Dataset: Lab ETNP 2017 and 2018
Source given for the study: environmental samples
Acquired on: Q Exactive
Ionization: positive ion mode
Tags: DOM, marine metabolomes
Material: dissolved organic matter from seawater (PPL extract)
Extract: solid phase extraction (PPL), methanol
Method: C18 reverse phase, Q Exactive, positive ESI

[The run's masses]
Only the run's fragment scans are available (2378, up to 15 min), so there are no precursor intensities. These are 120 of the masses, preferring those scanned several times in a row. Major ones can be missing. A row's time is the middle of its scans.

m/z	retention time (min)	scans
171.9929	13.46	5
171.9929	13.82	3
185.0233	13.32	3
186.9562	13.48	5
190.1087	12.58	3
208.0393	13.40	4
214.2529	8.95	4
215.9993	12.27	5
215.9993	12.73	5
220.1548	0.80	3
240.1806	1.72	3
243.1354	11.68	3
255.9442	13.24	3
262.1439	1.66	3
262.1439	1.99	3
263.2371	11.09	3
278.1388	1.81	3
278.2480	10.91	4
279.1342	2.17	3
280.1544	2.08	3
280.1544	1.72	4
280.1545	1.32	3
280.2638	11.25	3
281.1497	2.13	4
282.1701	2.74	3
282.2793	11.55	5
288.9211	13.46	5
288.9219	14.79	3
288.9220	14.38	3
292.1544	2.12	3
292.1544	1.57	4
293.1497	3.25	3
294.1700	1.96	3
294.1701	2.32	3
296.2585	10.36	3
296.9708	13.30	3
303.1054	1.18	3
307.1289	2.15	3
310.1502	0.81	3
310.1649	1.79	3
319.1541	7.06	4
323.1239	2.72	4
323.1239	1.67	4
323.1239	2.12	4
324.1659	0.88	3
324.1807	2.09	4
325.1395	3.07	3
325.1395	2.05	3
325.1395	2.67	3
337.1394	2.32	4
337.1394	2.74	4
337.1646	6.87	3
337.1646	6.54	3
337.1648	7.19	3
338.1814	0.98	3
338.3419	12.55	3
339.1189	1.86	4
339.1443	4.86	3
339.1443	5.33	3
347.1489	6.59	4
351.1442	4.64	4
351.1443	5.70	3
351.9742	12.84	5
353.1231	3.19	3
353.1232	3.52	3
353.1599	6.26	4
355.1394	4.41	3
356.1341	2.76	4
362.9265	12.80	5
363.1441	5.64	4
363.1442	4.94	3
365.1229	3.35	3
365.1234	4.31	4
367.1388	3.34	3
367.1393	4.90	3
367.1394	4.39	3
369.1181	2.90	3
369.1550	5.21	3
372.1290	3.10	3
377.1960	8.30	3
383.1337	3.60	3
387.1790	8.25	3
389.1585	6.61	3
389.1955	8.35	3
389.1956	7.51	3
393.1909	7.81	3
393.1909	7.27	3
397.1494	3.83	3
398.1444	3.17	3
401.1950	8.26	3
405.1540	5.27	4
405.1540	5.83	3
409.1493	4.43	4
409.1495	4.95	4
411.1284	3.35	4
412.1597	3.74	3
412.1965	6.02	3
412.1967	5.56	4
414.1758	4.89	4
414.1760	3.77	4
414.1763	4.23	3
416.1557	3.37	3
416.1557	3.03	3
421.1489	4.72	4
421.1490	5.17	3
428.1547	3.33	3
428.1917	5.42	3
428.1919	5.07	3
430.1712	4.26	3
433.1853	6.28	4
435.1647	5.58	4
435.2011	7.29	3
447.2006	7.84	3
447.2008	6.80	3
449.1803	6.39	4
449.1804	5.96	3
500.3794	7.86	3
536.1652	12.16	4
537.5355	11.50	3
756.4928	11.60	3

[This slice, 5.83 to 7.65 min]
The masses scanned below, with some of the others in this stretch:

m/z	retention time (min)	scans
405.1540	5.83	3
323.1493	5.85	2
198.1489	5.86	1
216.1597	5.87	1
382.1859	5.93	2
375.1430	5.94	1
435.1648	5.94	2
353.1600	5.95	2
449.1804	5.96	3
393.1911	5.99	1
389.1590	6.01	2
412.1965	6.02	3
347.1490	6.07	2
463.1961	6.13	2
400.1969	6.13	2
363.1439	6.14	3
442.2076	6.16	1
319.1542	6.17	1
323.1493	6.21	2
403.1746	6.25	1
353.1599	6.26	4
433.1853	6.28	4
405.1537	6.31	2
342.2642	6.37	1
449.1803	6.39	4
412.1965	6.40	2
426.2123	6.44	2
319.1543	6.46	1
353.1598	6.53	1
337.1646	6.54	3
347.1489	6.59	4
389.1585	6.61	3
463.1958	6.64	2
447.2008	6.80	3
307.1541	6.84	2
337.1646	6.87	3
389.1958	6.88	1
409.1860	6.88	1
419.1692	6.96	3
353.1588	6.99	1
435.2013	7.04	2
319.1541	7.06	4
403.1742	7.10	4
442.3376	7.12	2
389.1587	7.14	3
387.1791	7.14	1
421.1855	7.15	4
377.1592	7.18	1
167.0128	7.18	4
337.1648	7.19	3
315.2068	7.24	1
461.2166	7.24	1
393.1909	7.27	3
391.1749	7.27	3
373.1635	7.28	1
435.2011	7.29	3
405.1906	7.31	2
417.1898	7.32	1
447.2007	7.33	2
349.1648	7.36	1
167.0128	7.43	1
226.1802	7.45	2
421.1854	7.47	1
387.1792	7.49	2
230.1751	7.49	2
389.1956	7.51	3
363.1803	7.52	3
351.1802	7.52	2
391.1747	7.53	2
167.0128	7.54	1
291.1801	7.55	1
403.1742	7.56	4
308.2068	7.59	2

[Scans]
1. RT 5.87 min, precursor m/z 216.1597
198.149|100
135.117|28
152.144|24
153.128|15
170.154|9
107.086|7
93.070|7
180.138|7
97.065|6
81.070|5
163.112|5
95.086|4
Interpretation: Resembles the [M+H]+ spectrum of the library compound (CCCC(C)CC(CN)CC(=O)O, m/z 188.1645); the precursor differs by +CO. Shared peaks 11, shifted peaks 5. So [M+H]+ of C11H21NO3. The formula is firmer than the structure.
Assigned peaks: 198.149 = C11H20NO2+ | 180.138 = C11H18NO+ | 170.154 = C10H20NO+ | 163.112 = C11H15O+ | 153.128 = C10H17O+ | 152.144 = C10H18N+ | 135.117 = C10H15+ | 107.086 = C8H11+ | 97.065 = C6H9O+ | 95.086 = C7H11+ | 93.070 = C7H9+ | 81.070 = C6H9+

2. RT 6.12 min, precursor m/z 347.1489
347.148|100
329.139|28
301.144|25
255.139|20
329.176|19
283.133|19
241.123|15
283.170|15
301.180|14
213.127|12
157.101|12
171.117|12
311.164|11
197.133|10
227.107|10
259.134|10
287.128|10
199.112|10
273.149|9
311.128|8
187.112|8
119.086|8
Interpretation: Composition C19H23O6+; not identified further. Confidence 1.00.
Assigned peaks: 347.148 = precursor | 329.139 = C19H21O5+ | 311.128 = C19H19O4+ | 301.144 = C18H21O4+ | 287.128 = C17H19O4+ | 283.133 = C18H19O3+ | 273.149 = C17H21O3+ | 259.134 = C16H19O3+ | 255.139 = C17H19O2+ | 241.123 = C16H17O2+ | 227.107 = C15H15O2+ | 213.127 = C15H17O+ | 199.112 = C14H15O+ | 197.133 = C15H17+ | 187.112 = C13H15O+ | 171.117 = C13H15+ | 157.101 = C12H13+ | 119.086 = C9H11+

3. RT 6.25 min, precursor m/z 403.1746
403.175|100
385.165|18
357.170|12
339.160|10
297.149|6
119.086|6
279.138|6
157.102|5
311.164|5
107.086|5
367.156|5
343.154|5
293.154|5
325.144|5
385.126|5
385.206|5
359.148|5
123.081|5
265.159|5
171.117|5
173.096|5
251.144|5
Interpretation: Composition C22H27O7+; not identified further. Confidence 1.00.
Assigned peaks: 403.175 = precursor | 385.165 = C22H25O6+ | 357.170 = C21H25O5+ | 343.154 = C20H23O5+ | 339.160 = C21H23O4+ | 325.144 = C20H21O4+ | 311.164 = C20H23O3+ | 297.149 = C19H21O3+ | 293.154 = C20H21O2+ | 279.138 = C19H19O2+ | 265.159 = C19H21O+ | 251.144 = C18H19O+ | 173.096 = C12H13O+ | 171.117 = C13H15+ | 157.102 = C12H13+ | 123.081 = C8H11O+ | 119.086 = C9H11+ | 107.086 = C8H11+

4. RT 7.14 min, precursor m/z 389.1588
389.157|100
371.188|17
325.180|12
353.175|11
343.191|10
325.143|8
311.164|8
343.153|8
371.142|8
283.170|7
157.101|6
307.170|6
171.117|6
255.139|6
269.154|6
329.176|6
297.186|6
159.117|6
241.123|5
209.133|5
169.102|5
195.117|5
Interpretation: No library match. No formula scored well. Mass differences fit CH2O2 to 343.153, CH2O2 + H2O to 325.143. Low-mass fragments fit 171.117 C13H15+, 169.102 C13H13+, 159.117 C12H15+, 157.101 C12H13+.

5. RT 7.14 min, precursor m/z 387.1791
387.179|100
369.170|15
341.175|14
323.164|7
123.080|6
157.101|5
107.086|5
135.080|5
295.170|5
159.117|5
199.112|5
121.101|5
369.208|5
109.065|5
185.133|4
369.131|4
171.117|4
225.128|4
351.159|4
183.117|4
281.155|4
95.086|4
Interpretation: Composition C22H27O6+; not identified further. A better scan would help confirm this. Confidence 0.90.
Assigned peaks: 387.179 = precursor | 369.170 = C22H25O5+ | 351.159 = C22H23O4+ | 341.175 = C21H25O4+ | 323.164 = C21H23O3+ | 295.170 = C20H23O2+ | 281.155 = C19H21O2+ | 225.128 = C16H17O+ | 199.112 = C14H15O+ | 185.133 = C14H17+ | 183.117 = C14H15+ | 171.117 = C13H15+ | 159.117 = C12H15+ | 157.101 = C12H13+ | 135.080 = C9H11O+ | 123.080 = C8H11O+ | 121.101 = C9H13+ | 109.065 = C7H9O+ | 107.086 = C8H11+ | 95.086 = C7H11+

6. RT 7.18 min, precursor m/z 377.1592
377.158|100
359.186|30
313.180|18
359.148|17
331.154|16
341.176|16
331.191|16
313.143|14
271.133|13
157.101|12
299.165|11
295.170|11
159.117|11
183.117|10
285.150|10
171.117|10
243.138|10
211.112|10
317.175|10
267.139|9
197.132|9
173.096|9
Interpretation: Composition C20H25O7+; not identified further. Confidence 1.00.
Assigned peaks: 377.158 = precursor | 359.148 = C20H23O6+ | 331.154 = C19H23O5+ | 313.143 = C19H21O4+ | 299.165 = C19H23O3+ | 271.133 = C17H19O3+ | 267.139 = C18H19O2+ | 243.138 = C16H19O2+ | 211.112 = C15H15O+ | 197.132 = C15H17+ | 183.117 = C14H15+ | 173.096 = C12H13O+ | 171.117 = C13H15+ | 159.117 = C12H15+ | 157.101 = C12H13+

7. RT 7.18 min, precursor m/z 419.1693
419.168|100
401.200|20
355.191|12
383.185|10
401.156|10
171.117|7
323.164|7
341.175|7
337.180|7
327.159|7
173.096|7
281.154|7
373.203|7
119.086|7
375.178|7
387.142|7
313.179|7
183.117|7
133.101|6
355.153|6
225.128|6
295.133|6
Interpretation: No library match. No formula scored well. Mass differences fit CH2O2 + H2O to 355.153. Low-mass fragments fit 171.117 C13H15+, 133.101 C10H13+, 119.086 C9H11+.

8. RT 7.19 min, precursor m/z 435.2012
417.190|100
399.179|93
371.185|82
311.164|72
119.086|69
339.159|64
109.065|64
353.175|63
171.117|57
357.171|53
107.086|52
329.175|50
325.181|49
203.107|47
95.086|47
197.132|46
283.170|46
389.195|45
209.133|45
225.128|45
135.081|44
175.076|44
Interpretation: C23H31O8+; most likely C23H30O8 as [M+H]+. No structure assigned. Confidence 0.71.
Assigned peaks: 417.190 = C23H29O7+ | 389.195 = C22H29O6+ | 371.185 = C22H27O5+ | 357.171 = C21H25O5+ | 353.175 = C22H25O4+ | 339.159 = C21H23O4+ | 329.175 = C20H25O4+ | 325.181 = C21H25O3+ | 311.164 = C20H23O3+ | 283.170 = C19H23O2+ | 225.128 = C16H17O+ | 209.133 = C16H17+ | 203.107 = C13H15O2+ | 197.132 = C15H17+ | 175.076 = C11H11O2+ | 171.117 = C13H15+ | 135.081 = C9H11O+ | 119.086 = C9H11+ | 109.065 = C7H9O+ | 107.086 = C8H11+ | 95.086 = C7H11+

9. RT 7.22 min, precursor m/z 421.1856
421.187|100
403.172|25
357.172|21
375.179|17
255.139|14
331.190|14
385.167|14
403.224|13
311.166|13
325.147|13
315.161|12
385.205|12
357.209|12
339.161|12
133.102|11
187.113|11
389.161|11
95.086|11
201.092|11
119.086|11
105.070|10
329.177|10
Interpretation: Composition C22H29O8+; not identified further. A better scan would help confirm this.

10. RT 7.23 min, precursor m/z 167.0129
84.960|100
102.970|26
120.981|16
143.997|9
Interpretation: Reads as inorganic or metal-containing ion. Confidence 0.80.

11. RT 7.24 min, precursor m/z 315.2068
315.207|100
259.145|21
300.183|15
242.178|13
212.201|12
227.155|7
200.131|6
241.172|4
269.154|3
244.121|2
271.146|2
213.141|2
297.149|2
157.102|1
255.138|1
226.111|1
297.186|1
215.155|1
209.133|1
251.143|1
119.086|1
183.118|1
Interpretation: Composition C19H27N2O2+; not identified further. Confidence 0.99.
Assigned peaks: 315.207 = precursor | 300.183 = C18H24N2O2+• | 269.154 = C18H21O2+ | 259.145 = C15H19N2O2+ | 255.138 = C17H19O2+ | 251.143 = C18H19O+ | 244.121 = C14H16N2O2+• | 242.178 = C16H22N2+• | 215.155 = C14H19N2+ | 209.133 = C16H17+ | 200.131 = C13H16N2+• | 183.118 = C14H15+ | 157.102 = C12H13+ | 119.086 = C9H11+

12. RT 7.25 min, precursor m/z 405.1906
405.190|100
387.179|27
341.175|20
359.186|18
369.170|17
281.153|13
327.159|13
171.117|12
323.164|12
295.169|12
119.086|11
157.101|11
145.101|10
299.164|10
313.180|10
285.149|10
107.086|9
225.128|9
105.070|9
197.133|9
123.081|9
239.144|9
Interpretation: C22H29O7+; most likely C22H28O7 as [M+H]+. No structure assigned. Confidence 0.86.
Assigned peaks: 405.190 = precursor | 369.170 = C22H25O5+ | 359.186 = C21H27O5+ | 341.175 = C21H25O4+ | 327.159 = C20H23O4+ | 323.164 = C21H23O3+ | 313.180 = C20H25O3+ | 299.164 = C19H23O3+ | 295.169 = C20H23O2+ | 285.149 = C18H21O3+ | 281.153 = C19H21O2+ | 239.144 = C17H19O+ | 225.128 = C16H17O+ | 197.133 = C15H17+ | 171.117 = C13H15+ | 157.101 = C12H13+ | 145.101 = C11H13+ | 123.081 = C8H11O+ | 119.086 = C9H11+ | 107.086 = C8H11+ | 105.070 = C8H9+

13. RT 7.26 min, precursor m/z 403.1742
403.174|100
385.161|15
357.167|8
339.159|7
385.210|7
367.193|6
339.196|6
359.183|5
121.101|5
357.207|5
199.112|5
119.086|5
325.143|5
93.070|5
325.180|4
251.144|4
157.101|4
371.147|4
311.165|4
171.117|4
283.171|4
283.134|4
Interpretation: Best ion formula, uncertain: C22H27O7+. A better scan would help confirm this. Confidence 0.83.
Assigned peaks: 403.174 = precursor | 339.159 = C21H23O4+ | 325.180 = C21H25O3+ | 325.143 = C20H21O4+ | 311.165 = C20H23O3+ | 283.134 = C18H19O3+ | 251.144 = C18H19O+ | 199.112 = C14H15O+ | 171.117 = C13H15+ | 157.101 = C12H13+ | 121.101 = C9H13+ | 119.086 = C9H11+ | 93.070 = C7H9+

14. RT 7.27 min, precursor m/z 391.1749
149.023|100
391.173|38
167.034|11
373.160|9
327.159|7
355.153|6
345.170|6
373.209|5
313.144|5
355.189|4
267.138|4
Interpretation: C21H27O7+; most likely C21H26O7 as [M+H]+. No structure assigned. Confidence 0.82.
Assigned peaks: 391.173 = precursor | 345.170 = C20H25O5+ | 327.159 = C20H23O4+ | 313.144 = C19H21O4+ | 267.138 = C18H19O2+ | 167.034 = C8H7O4+ | 149.023 = C8H5O3+

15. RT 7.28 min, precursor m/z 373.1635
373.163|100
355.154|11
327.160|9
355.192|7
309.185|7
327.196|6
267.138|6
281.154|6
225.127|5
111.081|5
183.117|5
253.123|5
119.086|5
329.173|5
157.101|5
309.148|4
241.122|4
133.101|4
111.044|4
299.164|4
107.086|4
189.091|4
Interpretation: Composition C21H25O6+; not identified further. Possibly formed in the source. Confidence 0.90.
Assigned peaks: 373.163 = precursor | 355.154 = C21H23O5+ | 327.160 = C20H23O4+ | 309.148 = C20H21O3+ | 299.164 = C19H23O3+ | 281.154 = C19H21O2+ | 267.138 = C18H19O2+ | 253.123 = C17H17O2+ | 241.122 = C16H17O2+ | 225.127 = C16H17O+ | 189.091 = C12H13O2+ | 183.117 = C14H15+ | 157.101 = C12H13+ | 133.101 = C10H13+ | 119.086 = C9H11+ | 111.081 = C7H11O+ | 111.044 = C6H7O2+ | 107.086 = C8H11+

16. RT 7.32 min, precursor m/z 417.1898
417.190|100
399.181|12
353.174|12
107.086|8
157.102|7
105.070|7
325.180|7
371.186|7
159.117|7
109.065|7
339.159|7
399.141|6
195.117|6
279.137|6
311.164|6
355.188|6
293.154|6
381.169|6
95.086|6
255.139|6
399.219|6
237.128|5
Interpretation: Best ion formula, uncertain: C23H29O7+. Confidence 0.82.
Assigned peaks: 417.190 = precursor | 399.181 = C23H27O6+ | 371.186 = C22H27O5+ | 353.174 = C22H25O4+ | 339.159 = C21H23O4+ | 325.180 = C21H25O3+ | 311.164 = C20H23O3+ | 293.154 = C20H21O2+ | 255.139 = C17H19O2+ | 237.128 = C17H17O+ | 195.117 = C15H15+ | 159.117 = C12H15+ | 157.102 = C12H13+ | 109.065 = C7H9O+ | 107.086 = C8H11+ | 105.070 = C8H9+ | 95.086 = C7H11+

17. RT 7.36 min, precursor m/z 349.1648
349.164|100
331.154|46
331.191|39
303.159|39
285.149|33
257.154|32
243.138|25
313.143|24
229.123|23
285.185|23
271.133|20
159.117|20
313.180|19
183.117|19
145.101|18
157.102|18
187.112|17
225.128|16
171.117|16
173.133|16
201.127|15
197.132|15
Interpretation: C19H25O6+; most likely C19H24O6 as [M+H]+. No structure assigned. Confidence 0.88.
Assigned peaks: 349.164 = precursor | 331.154 = C19H23O5+ | 313.143 = C19H21O4+ | 303.159 = C18H23O4+ | 285.149 = C18H21O3+ | 271.133 = C17H19O3+ | 257.154 = C17H21O2+ | 243.138 = C16H19O2+ | 229.123 = C15H17O2+ | 225.128 = C16H17O+ | 201.127 = C14H17O+ | 197.132 = C15H17+ | 187.112 = C13H15O+ | 183.117 = C14H15+ | 173.133 = C13H17+ | 171.117 = C13H15+ | 159.117 = C12H15+ | 157.102 = C12H13+ | 145.101 = C11H13+

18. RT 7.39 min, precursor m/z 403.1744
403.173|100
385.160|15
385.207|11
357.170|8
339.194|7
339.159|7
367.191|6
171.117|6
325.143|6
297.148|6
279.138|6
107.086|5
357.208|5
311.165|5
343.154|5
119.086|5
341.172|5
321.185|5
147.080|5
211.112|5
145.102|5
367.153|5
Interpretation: Best ion formula, uncertain: C22H27O7+. A better scan would help confirm this. Confidence 0.75.
Assigned peaks: 403.173 = precursor | 357.170 = C21H25O5+ | 343.154 = C20H23O5+ | 339.159 = C21H23O4+ | 325.143 = C20H21O4+ | 311.165 = C20H23O3+ | 297.148 = C19H21O3+ | 279.138 = C19H19O2+ | 211.112 = C15H15O+ | 171.117 = C13H15+ | 147.080 = C10H11O+ | 145.102 = C11H13+ | 119.086 = C9H11+ | 107.086 = C8H11+

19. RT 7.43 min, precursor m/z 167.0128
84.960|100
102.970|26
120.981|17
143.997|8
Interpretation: Reads as inorganic or metal-containing ion. Confidence 0.80.

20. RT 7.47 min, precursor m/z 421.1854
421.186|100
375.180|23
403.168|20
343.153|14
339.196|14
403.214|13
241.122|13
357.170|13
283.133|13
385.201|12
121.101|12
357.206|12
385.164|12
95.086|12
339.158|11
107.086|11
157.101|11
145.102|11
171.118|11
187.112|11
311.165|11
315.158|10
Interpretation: C22H29O8+; most likely C22H28O8 as [M+H]+. No structure assigned. Confidence 0.83.
Assigned peaks: 421.186 = precursor | 385.164 = C22H25O6+ | 375.180 = C21H27O6+ | 357.170 = C21H25O5+ | 343.153 = C20H23O5+ | 339.158 = C21H23O4+ | 311.165 = C20H23O3+ | 283.133 = C18H19O3+ | 241.122 = C16H17O2+ | 187.112 = C13H15O+ | 171.118 = C13H15+ | 157.101 = C12H13+ | 145.102 = C11H13+ | 121.101 = C9H13+ | 107.086 = C8H11+ | 95.086 = C7H11+

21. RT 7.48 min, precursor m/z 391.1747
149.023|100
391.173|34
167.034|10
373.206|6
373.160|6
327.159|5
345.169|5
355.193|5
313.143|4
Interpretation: C21H27O7+; most likely C21H26O7 as [M+H]+. No structure assigned. Confidence 0.82.
Assigned peaks: 391.173 = precursor | 345.169 = C20H25O5+ | 327.159 = C20H23O4+ | 313.143 = C19H21O4+ | 167.034 = C8H7O4+ | 149.023 = C8H5O3+

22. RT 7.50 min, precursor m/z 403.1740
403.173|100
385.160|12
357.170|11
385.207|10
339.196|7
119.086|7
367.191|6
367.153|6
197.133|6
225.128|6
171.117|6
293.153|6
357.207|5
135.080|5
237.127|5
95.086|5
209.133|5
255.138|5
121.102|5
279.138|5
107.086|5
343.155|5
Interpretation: Best ion formula, uncertain: C22H27O7+. A better scan would help confirm this. Confidence 0.78.
Assigned peaks: 403.173 = precursor | 357.170 = C21H25O5+ | 343.155 = C20H23O5+ | 293.153 = C20H21O2+ | 279.138 = C19H19O2+ | 255.138 = C17H19O2+ | 237.127 = C17H17O+ | 225.128 = C16H17O+ | 209.133 = C16H17+ | 197.133 = C15H17+ | 171.117 = C13H15+ | 135.080 = C9H11O+ | 121.102 = C9H13+ | 119.086 = C9H11+ | 107.086 = C8H11+ | 95.086 = C7H11+

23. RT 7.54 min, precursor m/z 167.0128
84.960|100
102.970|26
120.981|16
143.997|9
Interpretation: Reads as inorganic or metal-containing ion. Confidence 0.80.

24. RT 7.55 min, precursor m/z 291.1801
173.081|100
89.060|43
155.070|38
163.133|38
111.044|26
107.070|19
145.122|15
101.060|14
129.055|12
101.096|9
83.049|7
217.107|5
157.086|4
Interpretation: C14H27O6+; most likely C14H26O6 as [M+H]+. No structure assigned. Confidence 0.98.
Assigned peaks: 217.107 = C10H17O5+ | 173.081 = C8H13O4+ | 163.133 = C8H19O3+ | 157.086 = C8H13O3+ | 155.070 = C8H11O3+ | 145.122 = C8H17O2+ | 129.055 = C6H9O3+ | 111.044 = C6H7O2+ | 107.070 = C4H11O3+ | 101.096 = C6H13O+ | 101.060 = C5H9O2+ | 89.060 = C4H9O2+ | 83.049 = C5H7O+
Structure candidates for C14H26O6 [M+H]+, most likely first: 6-[2-(2-butoxyethoxy)ethoxy]-6-oxohexanoic acid, CCCCOCCOCCOC(=O)CCCCC(=O)O (46%) | not listed (54%)

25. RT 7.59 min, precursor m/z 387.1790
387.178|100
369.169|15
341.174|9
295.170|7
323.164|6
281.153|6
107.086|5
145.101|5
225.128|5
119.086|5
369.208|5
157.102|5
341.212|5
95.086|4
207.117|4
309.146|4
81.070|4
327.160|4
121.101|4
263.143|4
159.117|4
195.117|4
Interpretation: Composition C22H27O6+; not identified further. A better scan would help confirm this. Confidence 0.92.
Assigned peaks: 387.178 = precursor | 341.174 = C21H25O4+ | 327.160 = C20H23O4+ | 323.164 = C21H23O3+ | 295.170 = C20H23O2+ | 281.153 = C19H21O2+ | 263.143 = C19H19O+ | 225.128 = C16H17O+ | 207.117 = C16H15+ | 195.117 = C15H15+ | 159.117 = C12H15+ | 157.102 = C12H13+ | 145.101 = C11H13+ | 121.101 = C9H13+ | 119.086 = C9H11+ | 107.086 = C8H11+ | 95.086 = C7H11+ | 81.070 = C6H9+

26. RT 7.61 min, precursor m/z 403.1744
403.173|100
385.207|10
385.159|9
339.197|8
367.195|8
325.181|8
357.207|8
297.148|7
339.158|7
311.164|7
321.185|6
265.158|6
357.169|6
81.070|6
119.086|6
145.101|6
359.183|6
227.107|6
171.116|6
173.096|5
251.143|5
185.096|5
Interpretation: Best ion formula, uncertain: C22H27O7+. A better scan would help confirm this. Confidence 0.86.
Assigned peaks: 403.173 = precursor | 357.169 = C21H25O5+ | 325.181 = C21H25O3+ | 311.164 = C20H23O3+ | 297.148 = C19H21O3+ | 265.158 = C19H21O+ | 251.143 = C18H19O+ | 227.107 = C15H15O2+ | 185.096 = C13H13O+ | 173.096 = C12H13O+ | 171.116 = C13H15+ | 145.101 = C11H13+ | 119.086 = C9H11+ | 81.070 = C6H9+

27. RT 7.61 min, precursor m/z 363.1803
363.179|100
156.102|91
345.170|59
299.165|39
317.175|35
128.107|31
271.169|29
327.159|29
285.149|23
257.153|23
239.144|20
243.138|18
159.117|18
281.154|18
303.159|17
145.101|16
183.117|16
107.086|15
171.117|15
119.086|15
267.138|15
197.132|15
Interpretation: C20H27O6+; most likely C20H26O6 as [M+H]+. No structure assigned. Confidence 0.77.
Assigned peaks: 363.179 = precursor | 345.170 = C20H25O5+ | 327.159 = C20H23O4+ | 317.175 = C19H25O4+ | 303.159 = C18H23O4+ | 299.165 = C19H23O3+ | 285.149 = C18H21O3+ | 281.154 = C19H21O2+ | 271.169 = C18H23O2+ | 267.138 = C18H19O2+ | 257.153 = C17H21O2+ | 243.138 = C16H19O2+ | 239.144 = C17H19O+ | 197.132 = C15H17+ | 183.117 = C14H15+ | 171.117 = C13H15+ | 159.117 = C12H15+ | 145.101 = C11H13+ | 119.086 = C9H11+ | 107.086 = C8H11+

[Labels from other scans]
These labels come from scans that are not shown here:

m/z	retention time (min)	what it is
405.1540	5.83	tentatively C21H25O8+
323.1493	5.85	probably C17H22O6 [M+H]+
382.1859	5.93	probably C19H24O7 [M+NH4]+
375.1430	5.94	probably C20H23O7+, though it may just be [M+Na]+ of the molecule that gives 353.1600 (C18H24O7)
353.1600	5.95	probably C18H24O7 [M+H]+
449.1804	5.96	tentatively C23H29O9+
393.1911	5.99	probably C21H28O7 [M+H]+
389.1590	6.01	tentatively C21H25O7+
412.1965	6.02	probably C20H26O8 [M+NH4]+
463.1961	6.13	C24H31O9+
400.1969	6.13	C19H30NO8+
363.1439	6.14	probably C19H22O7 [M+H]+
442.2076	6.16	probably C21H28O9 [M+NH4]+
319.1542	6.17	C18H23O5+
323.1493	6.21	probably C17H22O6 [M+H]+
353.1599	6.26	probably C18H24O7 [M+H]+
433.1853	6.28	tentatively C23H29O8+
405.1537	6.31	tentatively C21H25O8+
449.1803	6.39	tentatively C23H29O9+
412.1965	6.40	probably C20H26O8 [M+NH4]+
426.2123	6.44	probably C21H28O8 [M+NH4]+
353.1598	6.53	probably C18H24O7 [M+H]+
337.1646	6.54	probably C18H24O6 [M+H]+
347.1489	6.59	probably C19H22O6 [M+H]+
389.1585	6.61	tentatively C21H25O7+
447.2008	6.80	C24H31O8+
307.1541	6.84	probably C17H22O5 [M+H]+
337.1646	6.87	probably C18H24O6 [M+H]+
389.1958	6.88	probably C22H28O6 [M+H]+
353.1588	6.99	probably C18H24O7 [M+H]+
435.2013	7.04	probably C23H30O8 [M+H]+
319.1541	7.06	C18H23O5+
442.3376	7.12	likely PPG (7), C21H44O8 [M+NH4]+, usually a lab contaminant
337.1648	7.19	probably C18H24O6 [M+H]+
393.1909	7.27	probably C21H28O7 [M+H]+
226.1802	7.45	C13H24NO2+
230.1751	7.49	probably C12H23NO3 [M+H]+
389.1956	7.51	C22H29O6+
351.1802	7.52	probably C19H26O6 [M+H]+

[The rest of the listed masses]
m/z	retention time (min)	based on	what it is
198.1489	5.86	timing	probably [M+H-H2O]+ of the molecule that gives 216.1597 (C11H21NO3)
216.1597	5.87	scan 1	probably C11H21NO3 [M+H]+
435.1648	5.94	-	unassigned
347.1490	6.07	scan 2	C19H23O6+
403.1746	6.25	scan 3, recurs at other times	C22H27O7+ (perhaps background, or a peak's tail)
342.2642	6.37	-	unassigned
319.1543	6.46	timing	probably [M+H-H2O]+ of the molecule that gives 337.1646 (C18H24O6)
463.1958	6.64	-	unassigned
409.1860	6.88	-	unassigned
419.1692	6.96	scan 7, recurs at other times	unassigned (perhaps background, or a peak's tail)
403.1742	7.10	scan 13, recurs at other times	tentatively C22H27O7+ (perhaps background, or a peak's tail)
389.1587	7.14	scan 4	unassigned
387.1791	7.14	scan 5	probably C22H27O6+
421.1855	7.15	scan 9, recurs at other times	probably C22H29O8+ (perhaps background, or a peak's tail)
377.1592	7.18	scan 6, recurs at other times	C20H25O7+ (perhaps background, or a peak's tail)
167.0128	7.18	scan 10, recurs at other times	probably an inorganic or metal-containing ion (perhaps background, or a peak's tail)
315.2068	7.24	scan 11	C19H27N2O2+
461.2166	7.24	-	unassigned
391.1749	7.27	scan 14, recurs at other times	probably C21H26O7 [M+H]+ (perhaps background, or a peak's tail)
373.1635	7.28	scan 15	probably C21H25O6+
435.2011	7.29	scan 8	probably C23H30O8 [M+H]+
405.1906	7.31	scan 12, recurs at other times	probably C22H28O7 [M+H]+ (perhaps background, or a peak's tail)
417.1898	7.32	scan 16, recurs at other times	tentatively C23H29O7+ (perhaps background, or a peak's tail)
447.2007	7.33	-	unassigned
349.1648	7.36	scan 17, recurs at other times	probably C19H24O6 [M+H]+ (perhaps background, or a peak's tail)
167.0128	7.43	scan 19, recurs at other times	probably an inorganic or metal-containing ion (perhaps background, or a peak's tail)
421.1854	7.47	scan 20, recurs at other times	probably C22H28O8 [M+H]+ (perhaps background, or a peak's tail)
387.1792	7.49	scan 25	probably C22H27O6+
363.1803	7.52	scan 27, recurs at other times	probably C20H26O6 [M+H]+ (perhaps background, or a peak's tail)
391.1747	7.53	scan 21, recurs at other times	probably C21H26O7 [M+H]+ (perhaps background, or a peak's tail)
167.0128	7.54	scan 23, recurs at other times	probably an inorganic or metal-containing ion (perhaps background, or a peak's tail)
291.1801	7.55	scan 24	probably C14H26O6 [M+H]+
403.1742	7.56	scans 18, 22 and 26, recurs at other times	tentatively C22H27O7+ (perhaps background, or a peak's tail)
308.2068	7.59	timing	probably [M+NH4]+ of the molecule that gives 291.1801 (C14H26O6)

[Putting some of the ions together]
- At 5.87 min, 2 masses probably come from one molecule, C11H21NO3: 216.1597 [M+H]+ and 198.1489 [M+H-H2O]+.
- At 6.54 min, 2 masses probably come from one molecule, C18H24O6: 337.1646 [M+H]+ and 319.1543 [M+H-H2O]+.
- At 7.55 min, 2 masses probably come from one molecule, C14H26O6: 291.1801 [M+H]+ and 308.2068 [M+NH4]+.